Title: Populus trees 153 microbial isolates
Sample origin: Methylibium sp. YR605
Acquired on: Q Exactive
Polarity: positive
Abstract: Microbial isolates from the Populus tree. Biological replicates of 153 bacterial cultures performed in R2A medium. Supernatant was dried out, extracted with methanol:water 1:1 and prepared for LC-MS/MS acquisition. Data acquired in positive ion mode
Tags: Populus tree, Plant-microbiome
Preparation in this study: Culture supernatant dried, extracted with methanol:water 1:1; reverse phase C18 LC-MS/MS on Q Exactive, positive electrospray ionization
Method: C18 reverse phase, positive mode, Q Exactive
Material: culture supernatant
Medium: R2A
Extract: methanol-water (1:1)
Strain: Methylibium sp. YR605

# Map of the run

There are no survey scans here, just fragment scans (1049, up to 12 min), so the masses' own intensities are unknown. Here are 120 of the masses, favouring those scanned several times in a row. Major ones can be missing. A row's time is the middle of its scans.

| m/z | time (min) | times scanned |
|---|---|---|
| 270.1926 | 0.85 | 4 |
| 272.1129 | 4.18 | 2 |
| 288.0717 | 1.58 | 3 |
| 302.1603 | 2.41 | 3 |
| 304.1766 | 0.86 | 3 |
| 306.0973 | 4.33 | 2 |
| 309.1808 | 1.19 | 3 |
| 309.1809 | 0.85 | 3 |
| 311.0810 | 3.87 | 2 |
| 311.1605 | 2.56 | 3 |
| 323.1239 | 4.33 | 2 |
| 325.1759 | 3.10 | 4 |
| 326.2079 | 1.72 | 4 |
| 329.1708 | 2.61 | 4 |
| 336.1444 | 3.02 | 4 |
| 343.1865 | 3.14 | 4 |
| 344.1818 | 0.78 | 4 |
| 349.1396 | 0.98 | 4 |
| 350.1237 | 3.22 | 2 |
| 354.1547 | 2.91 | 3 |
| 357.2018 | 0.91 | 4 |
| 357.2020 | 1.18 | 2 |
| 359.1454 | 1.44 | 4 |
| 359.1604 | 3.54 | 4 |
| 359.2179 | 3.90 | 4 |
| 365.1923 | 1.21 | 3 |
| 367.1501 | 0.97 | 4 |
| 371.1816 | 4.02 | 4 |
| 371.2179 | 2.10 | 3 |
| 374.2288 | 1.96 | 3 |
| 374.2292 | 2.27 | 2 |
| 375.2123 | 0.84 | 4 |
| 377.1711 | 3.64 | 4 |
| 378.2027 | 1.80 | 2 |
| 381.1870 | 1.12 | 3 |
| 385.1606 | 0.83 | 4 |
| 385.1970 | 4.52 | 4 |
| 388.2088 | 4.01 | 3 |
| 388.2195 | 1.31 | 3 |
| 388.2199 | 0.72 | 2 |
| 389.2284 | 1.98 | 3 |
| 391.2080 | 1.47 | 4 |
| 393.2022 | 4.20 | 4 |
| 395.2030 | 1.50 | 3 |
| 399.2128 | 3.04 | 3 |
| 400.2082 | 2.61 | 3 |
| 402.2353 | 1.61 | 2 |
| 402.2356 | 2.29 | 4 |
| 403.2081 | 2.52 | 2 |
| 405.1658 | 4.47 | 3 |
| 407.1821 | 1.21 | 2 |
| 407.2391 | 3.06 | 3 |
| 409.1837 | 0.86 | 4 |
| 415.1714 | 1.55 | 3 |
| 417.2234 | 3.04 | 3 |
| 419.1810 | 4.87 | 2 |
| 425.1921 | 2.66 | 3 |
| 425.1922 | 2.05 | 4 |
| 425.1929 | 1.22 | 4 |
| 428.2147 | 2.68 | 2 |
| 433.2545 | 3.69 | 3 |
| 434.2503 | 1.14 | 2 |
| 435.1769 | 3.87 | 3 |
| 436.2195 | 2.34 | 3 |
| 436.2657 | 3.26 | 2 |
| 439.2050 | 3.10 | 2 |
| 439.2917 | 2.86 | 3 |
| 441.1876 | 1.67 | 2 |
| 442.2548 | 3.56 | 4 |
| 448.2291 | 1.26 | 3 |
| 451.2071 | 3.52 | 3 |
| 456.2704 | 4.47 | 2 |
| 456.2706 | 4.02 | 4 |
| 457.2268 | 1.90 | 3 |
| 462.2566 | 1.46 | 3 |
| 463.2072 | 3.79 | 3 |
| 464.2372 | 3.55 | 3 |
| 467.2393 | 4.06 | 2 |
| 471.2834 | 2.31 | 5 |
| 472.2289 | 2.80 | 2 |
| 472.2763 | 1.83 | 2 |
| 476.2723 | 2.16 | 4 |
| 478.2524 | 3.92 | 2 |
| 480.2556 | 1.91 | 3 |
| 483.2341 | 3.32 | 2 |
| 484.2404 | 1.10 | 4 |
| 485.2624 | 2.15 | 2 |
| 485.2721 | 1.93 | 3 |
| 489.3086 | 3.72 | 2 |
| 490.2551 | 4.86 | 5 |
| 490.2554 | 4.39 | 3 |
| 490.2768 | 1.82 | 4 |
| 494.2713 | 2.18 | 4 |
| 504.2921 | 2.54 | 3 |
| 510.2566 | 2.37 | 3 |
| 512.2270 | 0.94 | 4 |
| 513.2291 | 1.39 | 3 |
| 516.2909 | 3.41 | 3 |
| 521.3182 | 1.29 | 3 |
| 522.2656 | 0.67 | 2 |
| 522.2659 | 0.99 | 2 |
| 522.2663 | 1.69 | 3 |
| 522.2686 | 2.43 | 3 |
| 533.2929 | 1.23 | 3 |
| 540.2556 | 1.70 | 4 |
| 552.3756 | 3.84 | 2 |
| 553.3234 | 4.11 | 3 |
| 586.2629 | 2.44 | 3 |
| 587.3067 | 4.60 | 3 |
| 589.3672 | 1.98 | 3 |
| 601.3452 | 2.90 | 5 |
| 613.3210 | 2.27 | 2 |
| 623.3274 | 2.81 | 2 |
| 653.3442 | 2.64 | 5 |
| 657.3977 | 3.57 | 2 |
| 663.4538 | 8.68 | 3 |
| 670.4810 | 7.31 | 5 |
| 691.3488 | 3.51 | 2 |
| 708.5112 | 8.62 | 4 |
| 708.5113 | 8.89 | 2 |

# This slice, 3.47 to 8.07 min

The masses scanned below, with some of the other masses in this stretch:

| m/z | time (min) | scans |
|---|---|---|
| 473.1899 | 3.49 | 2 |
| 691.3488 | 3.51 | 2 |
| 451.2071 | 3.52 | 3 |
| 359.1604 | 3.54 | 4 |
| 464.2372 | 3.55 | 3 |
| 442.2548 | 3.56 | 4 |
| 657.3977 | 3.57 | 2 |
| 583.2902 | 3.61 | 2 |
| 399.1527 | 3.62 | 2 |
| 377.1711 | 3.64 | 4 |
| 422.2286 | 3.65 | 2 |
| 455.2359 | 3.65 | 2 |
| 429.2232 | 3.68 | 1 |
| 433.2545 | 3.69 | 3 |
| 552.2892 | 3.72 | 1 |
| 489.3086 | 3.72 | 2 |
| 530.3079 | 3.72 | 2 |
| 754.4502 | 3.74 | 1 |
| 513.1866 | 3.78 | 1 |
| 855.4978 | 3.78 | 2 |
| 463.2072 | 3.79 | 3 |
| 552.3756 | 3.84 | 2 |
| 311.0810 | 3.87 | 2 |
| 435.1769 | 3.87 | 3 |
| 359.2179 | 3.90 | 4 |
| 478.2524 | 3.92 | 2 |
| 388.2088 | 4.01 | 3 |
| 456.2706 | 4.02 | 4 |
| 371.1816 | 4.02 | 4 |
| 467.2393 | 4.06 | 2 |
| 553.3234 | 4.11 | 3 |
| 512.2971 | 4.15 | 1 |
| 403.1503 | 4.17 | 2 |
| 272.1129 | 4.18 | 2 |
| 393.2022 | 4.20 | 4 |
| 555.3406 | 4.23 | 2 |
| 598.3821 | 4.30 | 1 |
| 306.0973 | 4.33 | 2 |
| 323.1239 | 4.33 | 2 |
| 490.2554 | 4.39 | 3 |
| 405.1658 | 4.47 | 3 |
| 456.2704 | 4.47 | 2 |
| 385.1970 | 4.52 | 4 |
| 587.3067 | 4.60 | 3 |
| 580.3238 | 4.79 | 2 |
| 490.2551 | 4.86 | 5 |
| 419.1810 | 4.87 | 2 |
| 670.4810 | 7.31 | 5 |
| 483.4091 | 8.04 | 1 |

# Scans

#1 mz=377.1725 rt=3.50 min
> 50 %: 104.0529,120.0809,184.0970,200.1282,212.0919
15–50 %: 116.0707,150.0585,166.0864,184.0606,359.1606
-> Ion formula probably C19H25N2O6+. This scan alone may not settle the call. (p = 0.51).
Annotated peaks:
- 116.0707 = C5H10NO2+
- 120.0809 = C8H10N+
- 166.0864 = C9H12NO2+
- 184.0606 = C8H10NO4+
- 184.0970 = C9H14NO3+
- 200.1282 = C10H18NO3+
- 212.0919 = C10H14NO4+
- 359.1606 = C19H23N2O5+

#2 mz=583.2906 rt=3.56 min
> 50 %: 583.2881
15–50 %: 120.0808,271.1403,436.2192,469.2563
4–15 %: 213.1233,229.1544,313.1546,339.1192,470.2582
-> Likely formula C29H38N6O7 ([M+H]+, ion C29H39N6O7+). (p = 0.89).
Annotated peaks:
- 120.0808 = C8H10N+
- 213.1233 = C10H17N2O3+
- 229.1544 = C11H21N2O3+
- 271.1403 = C11H19N4O4+
- 313.1546 = C18H21N2O3+
- 436.2192 = C20H30N5O6+
- 469.2563 = C24H33N6O4+
- 583.2881 = C29H39N6O7+ precursor

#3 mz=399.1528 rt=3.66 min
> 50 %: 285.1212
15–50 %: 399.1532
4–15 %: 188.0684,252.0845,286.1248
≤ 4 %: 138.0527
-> Likely formula C19H24N2O6 ([M+Na]+, ion C19H24N2NaO6+). (p = 0.98).
Annotated peaks:
- 188.0684 = C9H11NNaO2+
- 252.0845 = C10H15NNaO5+
- 285.1212 = C14H18N2NaO3+
- 399.1532 = C19H24N2NaO6+ precursor

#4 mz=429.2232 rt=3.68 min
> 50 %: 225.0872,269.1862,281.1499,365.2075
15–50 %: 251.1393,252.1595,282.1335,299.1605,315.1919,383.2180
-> Likely formula C20H32N2O8 ([M+H]+, ion C20H33N2O8+). (p = 0.97). Class: Carboxylic acids and derivatives.
Annotated peaks:
- 225.0872 = C10H13N2O4+
- 251.1393 = C13H19N2O3+
- 252.1595 = C14H22NO3+
- 269.1862 = C14H25N2O3+
- 281.1499 = C14H21N2O4+
- 282.1335 = C14H20NO5+
- 299.1605 = C14H23N2O5+
- 315.1919 = C15H27N2O5+
- 365.2075 = C19H29N2O5+
- 383.2180 = C19H31N2O6+

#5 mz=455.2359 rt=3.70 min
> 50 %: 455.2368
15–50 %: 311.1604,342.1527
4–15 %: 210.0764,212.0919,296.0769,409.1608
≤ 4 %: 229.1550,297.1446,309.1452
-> Likely formula C20H36N2O8 ([M+Na]+, ion C20H36N2NaO8+). (p = 0.86). Class: Carboxylic acids and derivatives. This ion alone may not settle the call.
Annotated peaks:
- 210.0764 = C10H12NO4+
- 212.0919 = C10H14NO4+
- 229.1550 = C11H21N2O3+
- 297.1446 = C14H21N2O5+
- 311.1604 = C15H23N2O5+
- 342.1527 = C14H25NNaO7+
- 455.2368 = C20H36N2NaO8+ precursor

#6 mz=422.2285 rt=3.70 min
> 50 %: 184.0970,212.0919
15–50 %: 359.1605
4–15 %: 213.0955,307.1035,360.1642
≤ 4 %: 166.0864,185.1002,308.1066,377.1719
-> Ion formula probably C21H32N3O6+. This scan alone may not settle the call. (p = 0.68).
Annotated peaks:
- 184.0970 = C9H14NO3+
- 212.0919 = C10H14NO4+
- 359.1605 = C19H23N2O5+

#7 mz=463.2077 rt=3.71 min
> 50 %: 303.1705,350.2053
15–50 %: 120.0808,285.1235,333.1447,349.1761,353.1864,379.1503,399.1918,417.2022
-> Likely formula C23H30N2O8 ([M+H]+, ion C23H31N2O8+). (p = 0.98).
Annotated peaks:
- 120.0808 = C8H10N+
- 285.1235 = C16H17N2O3+
- 303.1705 = C17H23N2O3+
- 333.1447 = C17H21N2O5+
- 349.1761 = C18H25N2O5+
- 353.1864 = C21H25N2O3+
- 379.1503 = C18H23N2O7+
- 399.1918 = C22H27N2O5+
- 417.2022 = C22H29N2O6+

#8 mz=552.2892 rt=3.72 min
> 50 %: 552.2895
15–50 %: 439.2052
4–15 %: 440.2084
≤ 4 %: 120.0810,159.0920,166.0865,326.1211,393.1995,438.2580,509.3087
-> Likely formula C25H43N3O9 ([M+Na]+, ion C25H43N3NaO9+). (p = 0.90). Class: Carboxylic acids and derivatives. This ion alone may not settle the call.
Annotated peaks:
- 120.0810 = C8H10N+
- 159.0920 = C10H11N2+
- 166.0865 = C9H12NO2+
- 326.1211 = C13H21NNaO7+
- 393.1995 = C18H30N2NaO6+
- 438.2580 = C20H37N3NaO6+
- 439.2052 = C19H32N2NaO8+
- 552.2895 = C25H43N3NaO9+ precursor

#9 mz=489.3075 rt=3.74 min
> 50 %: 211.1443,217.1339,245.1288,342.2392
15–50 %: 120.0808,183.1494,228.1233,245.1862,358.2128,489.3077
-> Likely formula C26H40N4O5 ([M+H]+, ion C26H41N4O5+). (p = 0.98).
Annotated peaks:
- 120.0808 = C8H10N+
- 183.1494 = C10H19N2O+
- 211.1443 = C11H19N2O2+
- 217.1339 = C13H17N2O+
- 228.1233 = C11H18NO4+
- 245.1288 = C14H17N2O2+
- 245.1862 = C12H25N2O3+
- 342.2392 = C17H32N3O4+
- 358.2128 = C20H28N3O3+
- 489.3077 = C26H41N4O5+ precursor

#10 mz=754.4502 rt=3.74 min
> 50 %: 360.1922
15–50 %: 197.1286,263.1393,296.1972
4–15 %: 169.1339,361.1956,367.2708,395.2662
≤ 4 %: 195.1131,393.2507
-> Composition C39H60N7O8+; not identified further. (p = 0.92). Class: Polypeptides.
Annotated peaks:
- 169.1339 = C9H17N2O+
- 197.1286 = C10H17N2O2+
- 263.1393 = C14H19N2O3+
- 296.1972 = C15H26N3O3+
- 395.2662 = C20H35N4O4+

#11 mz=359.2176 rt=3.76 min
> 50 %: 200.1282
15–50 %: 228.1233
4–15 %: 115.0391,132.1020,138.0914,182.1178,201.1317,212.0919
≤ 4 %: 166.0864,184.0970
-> Likely formula C17H30N2O6 ([M+H]+, ion C17H31N2O6+). (p = 1.00). Class: Carboxylic acids and derivatives.
Annotated peaks:
- 115.0391 = C5H7O3+
- 132.1020 = C6H14NO2+
- 138.0914 = C8H12NO+
- 182.1178 = C10H16NO2+
- 200.1282 = C10H18NO3+
- 212.0919 = C10H14NO4+
- 228.1233 = C11H18NO4+

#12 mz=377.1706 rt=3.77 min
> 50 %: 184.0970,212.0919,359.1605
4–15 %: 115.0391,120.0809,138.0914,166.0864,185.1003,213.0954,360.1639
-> Appears at about the same time as scan 3, and together they fit one molecule, C19H24N2O6, as [M+Na]+ there and [M+H]+ here. That would make the ion C19H25N2O6+.
Annotated peaks:
- 115.0391 = C5H7O3+
- 120.0809 = C8H10N+
- 138.0914 = C8H12NO+
- 166.0864 = C9H12NO2+
- 184.0970 = C9H14NO3+
- 212.0919 = C10H14NO4+
- 359.1605 = C19H23N2O5+
Structure candidates for C19H24N2O6 [M+H]+, most likely first:
- 16% O=C(O)CCCC(=O)N1CCCC1C(=O)NC(Cc1ccccc1)C(=O)O (in silico)
- 84% none of these

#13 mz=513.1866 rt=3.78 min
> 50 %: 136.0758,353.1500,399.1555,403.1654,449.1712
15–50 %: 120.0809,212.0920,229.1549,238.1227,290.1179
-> Likely formula C26H28N2O9 ([M+H]+, ion C26H29N2O9+). (p = 0.93). Class: Carboxylic acids and derivatives.
Annotated peaks:
- 120.0809 = C8H10N+
- 136.0758 = C8H10NO+
- 212.0920 = C10H14NO4+
- 229.1549 = C11H21N2O3+
- 238.1227 = C16H16NO+
- 290.1179 = C19H16NO2+
- 353.1500 = C20H21N2O4+
- 399.1555 = C21H23N2O6+
- 403.1654 = C24H23N2O4+
- 449.1712 = C25H25N2O6+

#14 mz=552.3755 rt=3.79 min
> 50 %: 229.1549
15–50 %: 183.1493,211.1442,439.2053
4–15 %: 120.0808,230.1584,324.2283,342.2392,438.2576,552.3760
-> Likely formula C28H49N5O6 ([M+H]+, ion C28H50N5O6+). (p = 0.94).
Annotated peaks:
- 120.0808 = C8H10N+
- 183.1493 = C10H19N2O+
- 211.1442 = C11H19N2O2+
- 229.1549 = C11H21N2O3+
- 324.2283 = C17H30N3O3+
- 342.2392 = C17H32N3O4+
- 552.3760 = C28H50N5O6+ precursor
Structure candidates for C28H49N5O6 [M+H]+, most likely first:
- 33% CC(C)CC(N)C(=O)N1CCCC1C(=O)NC(CC(C)C)C(=O)N1CCCC1C(=O)NC(CC(C)C)C(=O)O
- 10% CCC(C)C(N)C(=O)N1CCCC1C(=O)NC(C(=O)N1CCCC1C(=O)NC(C(=O)O)C(C)CC)C(C)CC (in silico)
- 57% none of these

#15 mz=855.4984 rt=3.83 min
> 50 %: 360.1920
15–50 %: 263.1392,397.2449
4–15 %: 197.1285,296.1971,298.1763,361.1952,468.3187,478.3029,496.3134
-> Tentatively CC(C)C(NC(=O)C(NC(=O)C1CCCN1C(=O)C(N)C(C)O)C(C)C)C(=O)NC(C(=O)N1CCCC1C(=O)N1CCCC1C(=O)NC(Cc1ccccc1)C(=O)O)C(C)C or a related isomer (C43H66N8O10, [M+H]+). (p = 0.62).
Annotated peaks:
- 197.1285 = C10H17N2O2+
- 263.1392 = C14H19N2O3+
- 296.1971 = C15H26N3O3+
- 298.1763 = C14H24N3O4+

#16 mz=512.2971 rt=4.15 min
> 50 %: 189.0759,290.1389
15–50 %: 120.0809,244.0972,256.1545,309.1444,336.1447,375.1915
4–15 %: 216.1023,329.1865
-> Small ions: 120.0809 C8H10N+. Possible markers: 120.0809 (phenylalanine immonium). Candidate ion formulas, none certain: C25H42N3O8+, score 0.24. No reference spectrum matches.

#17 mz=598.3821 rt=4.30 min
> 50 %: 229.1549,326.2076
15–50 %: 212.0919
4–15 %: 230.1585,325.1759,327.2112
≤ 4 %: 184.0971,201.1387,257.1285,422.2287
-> No confident formula. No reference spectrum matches.

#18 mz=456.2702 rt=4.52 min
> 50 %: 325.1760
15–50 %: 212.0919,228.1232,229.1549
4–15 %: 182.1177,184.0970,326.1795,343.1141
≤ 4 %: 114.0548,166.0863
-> Likely formula C22H37N3O7 ([M+H]+, ion C22H38N3O7+). (p = 0.89). Class: Carboxylic acids and derivatives.
Annotated peaks:
- 182.1177 = C10H16NO2+
- 184.0970 = C9H14NO3+
- 212.0919 = C10H14NO4+
- 228.1232 = C11H18NO4+
- 229.1549 = C11H21N2O3+
- 325.1760 = C16H25N2O5+

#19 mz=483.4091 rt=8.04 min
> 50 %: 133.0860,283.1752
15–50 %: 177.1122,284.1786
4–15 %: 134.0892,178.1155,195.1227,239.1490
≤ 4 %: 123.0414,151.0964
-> Likely formula C25H52O7 ([M+NH4]+, ion C25H56NO7+). What was isolated is the M+1 isotope of that ion. (p = 0.72)

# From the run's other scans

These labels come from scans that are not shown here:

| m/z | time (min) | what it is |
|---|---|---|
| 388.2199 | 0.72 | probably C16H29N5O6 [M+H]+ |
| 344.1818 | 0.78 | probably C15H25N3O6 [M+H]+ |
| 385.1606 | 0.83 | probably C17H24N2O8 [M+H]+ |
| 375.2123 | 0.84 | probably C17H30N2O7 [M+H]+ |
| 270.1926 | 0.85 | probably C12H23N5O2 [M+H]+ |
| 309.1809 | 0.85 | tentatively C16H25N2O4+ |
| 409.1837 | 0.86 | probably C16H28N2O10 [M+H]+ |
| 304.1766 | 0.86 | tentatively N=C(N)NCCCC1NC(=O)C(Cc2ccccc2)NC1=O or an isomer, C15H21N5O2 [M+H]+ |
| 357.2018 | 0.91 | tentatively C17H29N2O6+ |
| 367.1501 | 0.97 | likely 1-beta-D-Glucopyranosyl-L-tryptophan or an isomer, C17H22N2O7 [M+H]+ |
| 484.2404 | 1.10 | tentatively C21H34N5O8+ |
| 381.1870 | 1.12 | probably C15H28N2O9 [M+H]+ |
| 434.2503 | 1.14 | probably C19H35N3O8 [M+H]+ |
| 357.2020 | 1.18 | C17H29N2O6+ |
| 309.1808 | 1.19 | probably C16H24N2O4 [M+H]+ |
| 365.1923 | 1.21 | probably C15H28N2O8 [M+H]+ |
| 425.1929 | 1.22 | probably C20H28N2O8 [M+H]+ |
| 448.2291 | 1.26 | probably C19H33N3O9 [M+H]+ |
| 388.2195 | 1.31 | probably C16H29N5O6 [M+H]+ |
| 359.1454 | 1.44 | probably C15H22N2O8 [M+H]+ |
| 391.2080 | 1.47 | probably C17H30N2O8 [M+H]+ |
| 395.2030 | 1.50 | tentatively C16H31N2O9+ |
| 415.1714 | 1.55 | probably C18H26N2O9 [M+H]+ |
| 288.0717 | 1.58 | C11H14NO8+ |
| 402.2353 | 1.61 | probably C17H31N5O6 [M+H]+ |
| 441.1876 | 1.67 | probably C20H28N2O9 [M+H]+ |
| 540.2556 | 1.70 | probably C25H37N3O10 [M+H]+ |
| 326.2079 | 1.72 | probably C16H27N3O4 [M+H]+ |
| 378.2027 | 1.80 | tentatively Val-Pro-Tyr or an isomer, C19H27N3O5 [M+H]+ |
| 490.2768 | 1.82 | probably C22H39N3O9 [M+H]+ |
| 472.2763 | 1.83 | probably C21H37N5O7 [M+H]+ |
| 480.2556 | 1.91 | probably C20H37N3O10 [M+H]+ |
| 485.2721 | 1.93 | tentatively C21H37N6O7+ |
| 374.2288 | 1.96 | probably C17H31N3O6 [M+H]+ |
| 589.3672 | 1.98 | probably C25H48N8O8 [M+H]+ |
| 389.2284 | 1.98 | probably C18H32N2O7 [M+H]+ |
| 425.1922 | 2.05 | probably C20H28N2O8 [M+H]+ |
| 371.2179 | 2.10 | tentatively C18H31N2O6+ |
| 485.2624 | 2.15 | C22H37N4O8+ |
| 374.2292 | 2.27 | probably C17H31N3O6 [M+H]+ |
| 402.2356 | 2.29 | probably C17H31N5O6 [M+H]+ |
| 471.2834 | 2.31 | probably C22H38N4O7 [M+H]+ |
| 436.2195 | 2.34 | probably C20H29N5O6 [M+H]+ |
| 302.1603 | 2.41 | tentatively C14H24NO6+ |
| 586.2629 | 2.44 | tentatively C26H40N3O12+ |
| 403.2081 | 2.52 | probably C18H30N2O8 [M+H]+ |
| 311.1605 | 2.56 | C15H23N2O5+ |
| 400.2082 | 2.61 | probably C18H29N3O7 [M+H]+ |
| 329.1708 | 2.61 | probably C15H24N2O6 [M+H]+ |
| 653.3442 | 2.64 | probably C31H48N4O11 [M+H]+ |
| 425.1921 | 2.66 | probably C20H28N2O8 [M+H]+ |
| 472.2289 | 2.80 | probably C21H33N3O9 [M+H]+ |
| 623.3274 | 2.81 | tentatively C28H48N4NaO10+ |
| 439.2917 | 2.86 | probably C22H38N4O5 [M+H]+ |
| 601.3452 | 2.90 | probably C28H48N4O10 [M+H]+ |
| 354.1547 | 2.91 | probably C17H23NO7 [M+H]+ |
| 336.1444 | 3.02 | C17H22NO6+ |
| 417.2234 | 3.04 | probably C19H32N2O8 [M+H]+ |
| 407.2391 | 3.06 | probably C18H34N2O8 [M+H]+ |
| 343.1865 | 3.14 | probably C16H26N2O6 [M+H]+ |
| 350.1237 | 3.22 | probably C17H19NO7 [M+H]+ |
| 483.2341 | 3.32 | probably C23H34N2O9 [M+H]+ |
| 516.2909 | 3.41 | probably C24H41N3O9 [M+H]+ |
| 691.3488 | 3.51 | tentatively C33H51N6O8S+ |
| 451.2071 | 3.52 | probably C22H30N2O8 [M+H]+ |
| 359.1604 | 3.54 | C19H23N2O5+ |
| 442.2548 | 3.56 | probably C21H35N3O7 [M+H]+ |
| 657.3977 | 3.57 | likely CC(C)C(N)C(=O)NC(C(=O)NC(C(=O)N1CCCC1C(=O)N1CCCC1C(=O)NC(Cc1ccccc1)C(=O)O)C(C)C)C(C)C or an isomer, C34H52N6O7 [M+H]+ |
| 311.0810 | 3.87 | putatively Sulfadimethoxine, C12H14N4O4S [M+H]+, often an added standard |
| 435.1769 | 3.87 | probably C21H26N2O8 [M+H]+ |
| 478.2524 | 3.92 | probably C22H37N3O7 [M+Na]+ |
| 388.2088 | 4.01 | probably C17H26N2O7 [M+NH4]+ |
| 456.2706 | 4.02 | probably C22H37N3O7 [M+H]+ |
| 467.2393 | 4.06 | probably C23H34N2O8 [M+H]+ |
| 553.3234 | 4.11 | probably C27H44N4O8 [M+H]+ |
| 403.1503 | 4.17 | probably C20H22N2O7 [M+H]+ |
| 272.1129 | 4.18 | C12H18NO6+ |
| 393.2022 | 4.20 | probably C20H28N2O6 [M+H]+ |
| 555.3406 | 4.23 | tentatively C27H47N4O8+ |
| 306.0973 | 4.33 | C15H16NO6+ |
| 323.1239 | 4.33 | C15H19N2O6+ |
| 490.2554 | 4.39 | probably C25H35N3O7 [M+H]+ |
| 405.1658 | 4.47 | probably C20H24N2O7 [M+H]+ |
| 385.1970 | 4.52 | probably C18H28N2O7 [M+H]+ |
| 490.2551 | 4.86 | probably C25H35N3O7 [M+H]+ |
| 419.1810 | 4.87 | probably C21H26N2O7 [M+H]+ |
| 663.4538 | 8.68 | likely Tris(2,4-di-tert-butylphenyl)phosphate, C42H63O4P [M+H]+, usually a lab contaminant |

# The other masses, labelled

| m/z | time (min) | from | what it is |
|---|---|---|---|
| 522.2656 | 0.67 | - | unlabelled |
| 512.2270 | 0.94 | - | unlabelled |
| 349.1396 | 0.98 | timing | probably [M+H-H2O]+ of the molecule that gives 367.1501 (likely 1-beta-D-Glucopyranosyl-L-tryptophan or an isomer) |
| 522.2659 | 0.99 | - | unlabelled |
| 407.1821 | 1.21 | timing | probably [M+H-H2O]+ of the molecule that gives 425.1929 (C20H28N2O8) |
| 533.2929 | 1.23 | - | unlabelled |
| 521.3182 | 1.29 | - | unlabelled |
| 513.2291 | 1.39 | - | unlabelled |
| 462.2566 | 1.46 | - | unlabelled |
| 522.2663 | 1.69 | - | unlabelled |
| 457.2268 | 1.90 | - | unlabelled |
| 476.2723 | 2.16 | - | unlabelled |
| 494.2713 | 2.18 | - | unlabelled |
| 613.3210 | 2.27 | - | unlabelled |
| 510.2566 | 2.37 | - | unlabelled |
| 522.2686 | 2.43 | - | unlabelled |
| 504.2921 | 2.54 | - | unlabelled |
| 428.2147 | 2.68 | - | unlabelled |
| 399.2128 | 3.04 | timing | probably [M+H-H2O]+ of the molecule that gives 417.2234 (C19H32N2O8) |
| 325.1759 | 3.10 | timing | probably [M+H-H2O]+ of the molecule that gives 343.1865 (C16H26N2O6) |
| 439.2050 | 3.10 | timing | probably [M+Na]+ of the molecule that gives 417.2234 (C19H32N2O8) |
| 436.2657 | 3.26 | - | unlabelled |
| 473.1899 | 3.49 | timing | probably [M+Na]+ of the molecule that gives 451.2071 (C22H30N2O8) |
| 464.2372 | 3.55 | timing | probably [M+Na]+ of the molecule that gives 442.2548 (C21H35N3O7) |
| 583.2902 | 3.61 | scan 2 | probably C29H38N6O7 [M+H]+ |
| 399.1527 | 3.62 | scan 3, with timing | probably [M+Na]+ of the molecule that gives 377.1711 (C19H24N2O6) |
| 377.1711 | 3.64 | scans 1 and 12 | probably C19H24N2O6 [M+H]+ |
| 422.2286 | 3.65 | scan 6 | tentatively C21H32N3O6+ |
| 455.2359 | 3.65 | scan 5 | probably C20H36N2O8 [M+Na]+ |
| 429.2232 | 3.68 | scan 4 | probably C20H32N2O8 [M+H]+ |
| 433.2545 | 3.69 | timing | probably [M+H]+ of the molecule that gives 455.2359 (C20H36N2O8) |
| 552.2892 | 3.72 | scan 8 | probably C25H43N3O9 [M+Na]+ |
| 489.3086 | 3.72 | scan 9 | probably C26H40N4O5 [M+H]+ |
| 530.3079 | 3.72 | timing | probably [M+H]+ of the molecule that gives 552.2892 (C25H43N3O9) |
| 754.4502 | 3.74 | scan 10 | C39H60N7O8+ |
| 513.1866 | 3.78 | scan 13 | probably C26H28N2O9 [M+H]+ |
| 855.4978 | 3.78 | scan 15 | tentatively CC(C)C(NC(=O)C(NC(=O)C1CCCN1C(=O)C(N)C(C)O)C(C)C)C(=O)NC(C(=O)N1CCCC1C(=O)N1CCCC1C(=O)NC(Cc1ccccc1)C(=O)O)C(C)C or an isomer, C43H66N8O10 [M+H]+ |
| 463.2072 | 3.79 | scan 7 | probably C23H30N2O8 [M+H]+ |
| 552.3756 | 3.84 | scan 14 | probably C28H49N5O6 [M+H]+ |
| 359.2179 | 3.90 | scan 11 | probably C17H30N2O6 [M+H]+ |
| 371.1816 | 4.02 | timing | probably [M+H]+ of the molecule that gives 388.2088 (C17H26N2O7) |
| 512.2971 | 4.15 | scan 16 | unlabelled |
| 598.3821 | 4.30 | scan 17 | unlabelled |
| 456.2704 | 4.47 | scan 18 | probably C22H37N3O7 [M+H]+ |
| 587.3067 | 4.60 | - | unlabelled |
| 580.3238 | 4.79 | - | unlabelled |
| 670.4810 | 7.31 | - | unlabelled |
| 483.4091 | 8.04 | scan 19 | perhaps an isotope peak of C25H56NO7+ |
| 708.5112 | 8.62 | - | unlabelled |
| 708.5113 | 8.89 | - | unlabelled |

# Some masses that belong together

- At 0.97 min, 2 masses probably come from one molecule, likely 1-beta-D-Glucopyranosyl-L-tryptophan or an isomer (C17H22N2O7): 367.1501 [M+H]+ and 349.1396 [M+H-H2O]+.
- At 1.22 min, 2 masses probably come from one molecule, C20H28N2O8: 425.1929 [M+H]+ and 407.1821 [M+H-H2O]+.
- At 3.04 min, 3 masses probably come from one molecule, C19H32N2O8: 417.2234 [M+H]+, 439.2050 [M+Na]+ and 399.2128 [M+H-H2O]+.
- At 3.14 min, 2 masses probably come from one molecule, C16H26N2O6: 343.1865 [M+H]+ and 325.1759 [M+H-H2O]+.
- At 3.52 min, 2 masses probably come from one molecule, C22H30N2O8: 451.2071 [M+H]+ and 473.1899 [M+Na]+.
- At 3.56 min, 2 masses probably come from one molecule, C21H35N3O7: 442.2548 [M+H]+ and 464.2372 [M+Na]+.
- At 3.64 min, 2 masses probably come from one molecule, C19H24N2O6: 377.1711 [M+H]+ and 399.1527 [M+Na]+.
- At 3.65 min, 2 masses probably come from one molecule, C20H36N2O8: 455.2359 [M+Na]+ and 433.2545 [M+H]+.
- At 3.72 min, 2 masses probably come from one molecule, C25H43N3O9: 552.2892 [M+Na]+ and 530.3079 [M+H]+.
- At 4.01 min, 2 masses probably come from one molecule, C17H26N2O7: 388.2088 [M+NH4]+ and 371.1816 [M+H]+.